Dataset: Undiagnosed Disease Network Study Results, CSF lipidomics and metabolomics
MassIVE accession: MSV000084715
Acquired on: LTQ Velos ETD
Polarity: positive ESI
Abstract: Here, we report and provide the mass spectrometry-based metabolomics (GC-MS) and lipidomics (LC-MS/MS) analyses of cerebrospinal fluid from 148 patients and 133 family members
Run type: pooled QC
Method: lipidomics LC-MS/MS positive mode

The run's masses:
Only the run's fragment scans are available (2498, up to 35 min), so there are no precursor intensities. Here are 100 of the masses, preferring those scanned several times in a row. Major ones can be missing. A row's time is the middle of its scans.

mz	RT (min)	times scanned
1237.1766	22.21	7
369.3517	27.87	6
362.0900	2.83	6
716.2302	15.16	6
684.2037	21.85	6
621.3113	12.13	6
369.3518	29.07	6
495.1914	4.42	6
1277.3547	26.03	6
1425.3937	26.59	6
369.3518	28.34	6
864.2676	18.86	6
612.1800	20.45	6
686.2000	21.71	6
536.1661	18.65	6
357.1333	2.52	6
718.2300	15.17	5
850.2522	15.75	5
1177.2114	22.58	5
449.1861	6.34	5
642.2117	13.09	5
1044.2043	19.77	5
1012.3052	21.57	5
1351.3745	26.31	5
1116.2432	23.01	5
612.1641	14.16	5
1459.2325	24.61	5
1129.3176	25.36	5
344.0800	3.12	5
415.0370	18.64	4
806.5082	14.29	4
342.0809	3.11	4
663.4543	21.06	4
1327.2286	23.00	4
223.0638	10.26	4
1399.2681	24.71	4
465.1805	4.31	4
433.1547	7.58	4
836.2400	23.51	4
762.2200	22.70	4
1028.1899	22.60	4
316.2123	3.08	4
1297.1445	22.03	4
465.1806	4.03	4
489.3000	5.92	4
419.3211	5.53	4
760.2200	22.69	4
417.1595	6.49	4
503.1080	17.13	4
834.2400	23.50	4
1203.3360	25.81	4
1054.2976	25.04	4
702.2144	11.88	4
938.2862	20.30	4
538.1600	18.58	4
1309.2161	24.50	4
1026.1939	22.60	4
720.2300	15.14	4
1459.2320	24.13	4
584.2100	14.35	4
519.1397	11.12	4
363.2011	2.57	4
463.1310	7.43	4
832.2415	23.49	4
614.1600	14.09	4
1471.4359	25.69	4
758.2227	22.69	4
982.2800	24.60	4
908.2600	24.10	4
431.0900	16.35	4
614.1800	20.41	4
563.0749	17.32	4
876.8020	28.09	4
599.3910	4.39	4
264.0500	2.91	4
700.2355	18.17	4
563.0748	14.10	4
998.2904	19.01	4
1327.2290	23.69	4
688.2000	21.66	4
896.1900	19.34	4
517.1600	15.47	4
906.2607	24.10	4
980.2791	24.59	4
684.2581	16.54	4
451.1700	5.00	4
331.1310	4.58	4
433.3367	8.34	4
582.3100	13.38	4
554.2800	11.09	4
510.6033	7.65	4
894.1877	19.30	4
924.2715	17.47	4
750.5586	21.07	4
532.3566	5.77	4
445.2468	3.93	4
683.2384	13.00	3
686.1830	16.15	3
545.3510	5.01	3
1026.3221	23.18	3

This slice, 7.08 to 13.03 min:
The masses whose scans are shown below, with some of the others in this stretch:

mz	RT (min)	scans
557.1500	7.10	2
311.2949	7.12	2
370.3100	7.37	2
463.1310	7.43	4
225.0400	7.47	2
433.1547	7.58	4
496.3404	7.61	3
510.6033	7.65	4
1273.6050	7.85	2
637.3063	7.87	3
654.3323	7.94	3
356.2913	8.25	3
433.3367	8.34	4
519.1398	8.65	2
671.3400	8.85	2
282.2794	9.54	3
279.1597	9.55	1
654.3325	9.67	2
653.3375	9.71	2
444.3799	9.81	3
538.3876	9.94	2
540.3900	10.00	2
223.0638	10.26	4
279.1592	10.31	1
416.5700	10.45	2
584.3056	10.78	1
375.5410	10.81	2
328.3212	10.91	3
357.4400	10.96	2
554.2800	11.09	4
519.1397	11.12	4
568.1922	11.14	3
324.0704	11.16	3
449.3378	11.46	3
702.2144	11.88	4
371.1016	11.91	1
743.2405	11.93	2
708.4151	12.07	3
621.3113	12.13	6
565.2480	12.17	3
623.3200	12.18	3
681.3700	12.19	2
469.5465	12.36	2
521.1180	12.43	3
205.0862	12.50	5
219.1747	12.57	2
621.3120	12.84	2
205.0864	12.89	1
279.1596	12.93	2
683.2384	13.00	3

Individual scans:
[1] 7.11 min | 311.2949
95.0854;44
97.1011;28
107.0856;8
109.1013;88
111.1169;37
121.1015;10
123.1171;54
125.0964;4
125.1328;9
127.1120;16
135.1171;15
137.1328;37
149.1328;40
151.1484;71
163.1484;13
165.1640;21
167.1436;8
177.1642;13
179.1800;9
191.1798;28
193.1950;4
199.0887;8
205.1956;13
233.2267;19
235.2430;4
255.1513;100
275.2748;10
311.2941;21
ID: Ion C20H39O2+, likely [M+H]+ of C20H38O2; structure open. Confidence 0.82.

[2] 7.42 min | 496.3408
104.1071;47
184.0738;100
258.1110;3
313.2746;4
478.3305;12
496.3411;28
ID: LPC 16:0, C24H50NO7P, [M+H]+; lysophosphatidylcholine by its class-specific fragments.

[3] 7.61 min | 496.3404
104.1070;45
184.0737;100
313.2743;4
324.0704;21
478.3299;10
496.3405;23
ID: Fragments are those of a lysophosphatidylcholine. Mass fits LPC 16:0, C24H50NO7P, as [M+H]+.

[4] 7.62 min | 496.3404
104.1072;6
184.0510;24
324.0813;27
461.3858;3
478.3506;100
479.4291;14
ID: Tentative composition C24H51NO7P+. Possibly formed in the source. Much of the strong signal is not assigned to this ion.

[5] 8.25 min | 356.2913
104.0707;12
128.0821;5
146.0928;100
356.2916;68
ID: Ion C19H38N3O3+, likely [M+H]+ of C19H37N3O3; structure open. Confidence 0.98.
Ranked candidates for C19H37N3O3 [M+H]+: CCCCCCCCCCCCCC(=O)NC(=N)N(C)CC(=O)OC (in silico) (0.15); something else (0.85)

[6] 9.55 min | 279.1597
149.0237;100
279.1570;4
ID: Ion C16H23O4+, likely [M+H]+ of C16H22O4; structure open. Confidence 0.95. Class: Benzene and substituted derivatives.
Ranked candidates for C16H22O4 [M+H]+: Dibutyl phthalate, CCCCOC(=O)c1ccccc1C(=O)OCCCC (0.47); Octyl hydrogen phthalate, CCCCCCCCOC(=O)c1ccccc1C(=O)O (0.06); Diisobutyl phthalate, CC(C)COC(=O)c1ccccc1C(=O)OCC(C)C (0.05); something else (0.42)

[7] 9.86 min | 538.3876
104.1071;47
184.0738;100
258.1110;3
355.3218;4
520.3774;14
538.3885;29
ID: [M+H]+ of LPC 19:0, C27H56NO7P (rule-based lipid annotation). Branching and the place of the chain on the backbone are not determined.

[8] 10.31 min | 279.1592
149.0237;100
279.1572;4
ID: Ion C16H23O4+, likely [M+H]+ of C16H22O4; structure open. Confidence 0.95. Class: Benzene and substituted derivatives.

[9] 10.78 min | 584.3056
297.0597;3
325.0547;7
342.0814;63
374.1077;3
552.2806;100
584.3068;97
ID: Neutral losses: CH4O to 552.2806. Formula: undetermined. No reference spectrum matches.

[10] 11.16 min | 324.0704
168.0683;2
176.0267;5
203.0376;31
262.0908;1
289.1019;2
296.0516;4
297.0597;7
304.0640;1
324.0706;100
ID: Ion formula C18H12ClFN3+; adduct and structure open. Confidence 0.99. Class: Benzodiazepines.

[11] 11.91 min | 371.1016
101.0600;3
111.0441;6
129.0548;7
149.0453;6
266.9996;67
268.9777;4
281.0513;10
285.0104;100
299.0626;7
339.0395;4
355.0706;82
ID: By mass alone: 129.0548 C6H9O3+, 111.0441 C6H7O2+. Formula: undetermined. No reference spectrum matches.

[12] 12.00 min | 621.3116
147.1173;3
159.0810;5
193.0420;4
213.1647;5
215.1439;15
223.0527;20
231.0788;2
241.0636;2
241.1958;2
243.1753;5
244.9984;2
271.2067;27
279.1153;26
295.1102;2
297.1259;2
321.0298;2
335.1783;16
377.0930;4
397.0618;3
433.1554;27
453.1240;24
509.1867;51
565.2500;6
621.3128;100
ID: Ion C33H51O7P2+, likely [M+H]+ of C33H50O7P2; structure open. Confidence 0.96. Class: Benzene and substituted derivatives.

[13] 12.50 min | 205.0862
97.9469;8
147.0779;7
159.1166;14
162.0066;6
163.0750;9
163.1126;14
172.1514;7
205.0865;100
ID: Neutral losses: C2H2O to 163.0750. Tentative composition C12H13O3+. A better scan would help confirm this.

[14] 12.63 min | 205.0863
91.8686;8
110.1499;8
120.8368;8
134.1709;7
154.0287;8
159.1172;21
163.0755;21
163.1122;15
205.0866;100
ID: Neutral losses: C2H2O to 163.0755. Tentative composition C12H13O3+. A better scan would help confirm this.

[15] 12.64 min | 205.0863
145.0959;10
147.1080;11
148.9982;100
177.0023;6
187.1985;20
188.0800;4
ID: Tentative composition C12H13O3+. A better scan would help confirm this. Much of the strong signal is not assigned to this ion.

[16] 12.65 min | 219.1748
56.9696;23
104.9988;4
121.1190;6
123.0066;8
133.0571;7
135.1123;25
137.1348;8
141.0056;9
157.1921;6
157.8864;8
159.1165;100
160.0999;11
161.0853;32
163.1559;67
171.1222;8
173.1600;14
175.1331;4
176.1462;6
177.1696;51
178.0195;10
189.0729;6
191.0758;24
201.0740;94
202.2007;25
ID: Tentative composition C15H23O+. Much of the strong signal is not assigned to this ion.

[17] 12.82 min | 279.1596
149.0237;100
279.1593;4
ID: Ion C16H23O4+, likely [M+H]+ of C16H22O4; structure open. Confidence 0.77. Class: Benzene and substituted derivatives.
Ranked candidates for C16H22O4 [M+H]+: Dibutyl phthalate, CCCCOC(=O)c1ccccc1C(=O)OCCCC (0.27); Octyl hydrogen phthalate, CCCCCCCCOC(=O)c1ccccc1C(=O)O (0.07); Diisobutyl phthalate, CC(C)COC(=O)c1ccccc1C(=O)OCC(C)C (0.07); something else (0.59)

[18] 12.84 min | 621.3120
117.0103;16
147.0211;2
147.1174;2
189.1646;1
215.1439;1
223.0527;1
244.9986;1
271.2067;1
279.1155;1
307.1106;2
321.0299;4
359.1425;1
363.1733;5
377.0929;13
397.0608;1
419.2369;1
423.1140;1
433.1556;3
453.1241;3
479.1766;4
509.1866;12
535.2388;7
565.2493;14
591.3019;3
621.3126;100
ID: Neutral losses: CH2O to 591.3019, C4H8 to 565.2493. Ion C33H51O7P2+, likely [M+H]+ of C33H50O7P2; structure open. Confidence 0.89. Class: Benzene and substituted derivatives. A better scan would help confirm this.
Ranked candidates for C33H50O7P2 [M+H]+: CC(C)(C)c1ccc(OP2OCC3(CO2)COP(=O)(Oc2ccc(C(C)(C)C)cc2C(C)(C)C)OC3)c(C(C)(C)C)c1 (0.29); CC(C)(C)c1ccc(OP2(=O)OCC3(CO2)COP(=O)(c2ccc(C(C)(C)C)cc2C(C)(C)C)OC3)c(C(C)(C)C)c1 (in silico) (0.03); something else (0.68)

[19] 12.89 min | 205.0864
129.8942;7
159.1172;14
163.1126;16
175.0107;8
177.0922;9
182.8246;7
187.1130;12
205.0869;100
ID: Neutral losses: CO to 177.0922. Tentative composition C12H13O3+. A better scan would help confirm this.

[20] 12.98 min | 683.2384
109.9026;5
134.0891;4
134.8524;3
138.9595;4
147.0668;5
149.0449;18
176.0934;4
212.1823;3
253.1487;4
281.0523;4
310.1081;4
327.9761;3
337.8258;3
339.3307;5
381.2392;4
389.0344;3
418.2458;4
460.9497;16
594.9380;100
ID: By mass alone: 149.0449 C5H9O5+, 147.0668 C7H7N4+. Formula: undetermined. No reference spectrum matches.

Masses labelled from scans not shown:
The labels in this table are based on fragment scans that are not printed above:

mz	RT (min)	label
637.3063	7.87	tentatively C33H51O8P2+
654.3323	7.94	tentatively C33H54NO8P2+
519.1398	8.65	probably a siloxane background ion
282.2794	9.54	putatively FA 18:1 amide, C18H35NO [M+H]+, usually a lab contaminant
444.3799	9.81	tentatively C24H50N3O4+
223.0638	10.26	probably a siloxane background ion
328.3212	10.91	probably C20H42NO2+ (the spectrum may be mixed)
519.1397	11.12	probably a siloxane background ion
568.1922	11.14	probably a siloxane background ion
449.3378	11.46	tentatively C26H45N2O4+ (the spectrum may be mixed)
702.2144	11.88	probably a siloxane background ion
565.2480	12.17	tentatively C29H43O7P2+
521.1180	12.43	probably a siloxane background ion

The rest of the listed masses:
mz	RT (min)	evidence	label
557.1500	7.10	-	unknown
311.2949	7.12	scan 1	probably C20H38O2 [M+H]+
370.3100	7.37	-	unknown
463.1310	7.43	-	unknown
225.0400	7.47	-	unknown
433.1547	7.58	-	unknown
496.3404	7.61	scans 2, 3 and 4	LPC 16:0, C24H50NO7P [M+H]+
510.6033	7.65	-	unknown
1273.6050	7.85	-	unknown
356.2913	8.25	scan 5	probably C19H37N3O3 [M+H]+
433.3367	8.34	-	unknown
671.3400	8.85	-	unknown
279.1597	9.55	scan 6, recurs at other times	probably C16H22O4 [M+H]+ (perhaps background, or a peak's tail)
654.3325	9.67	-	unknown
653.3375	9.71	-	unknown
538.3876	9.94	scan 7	LPC 19:0, C27H56NO7P [M+H]+
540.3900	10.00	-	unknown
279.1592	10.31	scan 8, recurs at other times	probably C16H22O4 [M+H]+ (perhaps background, or a peak's tail)
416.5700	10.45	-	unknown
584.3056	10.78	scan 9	unknown
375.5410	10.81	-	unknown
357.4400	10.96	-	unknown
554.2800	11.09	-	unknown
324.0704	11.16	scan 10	C18H12ClFN3+
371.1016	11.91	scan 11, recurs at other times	unknown (perhaps background, or a peak's tail)
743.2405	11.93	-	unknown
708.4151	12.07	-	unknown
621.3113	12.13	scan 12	probably C33H50O7P2 [M+H]+
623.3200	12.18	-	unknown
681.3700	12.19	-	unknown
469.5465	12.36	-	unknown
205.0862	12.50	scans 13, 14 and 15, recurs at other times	tentatively C12H13O3+ (perhaps background, or a peak's tail)
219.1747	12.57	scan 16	tentatively C15H23O+ (the spectrum may be mixed)
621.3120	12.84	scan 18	probably C33H50O7P2 [M+H]+
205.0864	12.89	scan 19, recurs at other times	tentatively C12H13O3+ (perhaps background, or a peak's tail)
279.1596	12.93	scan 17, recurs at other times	probably C16H22O4 [M+H]+ (perhaps background, or a peak's tail)
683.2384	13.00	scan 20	unknown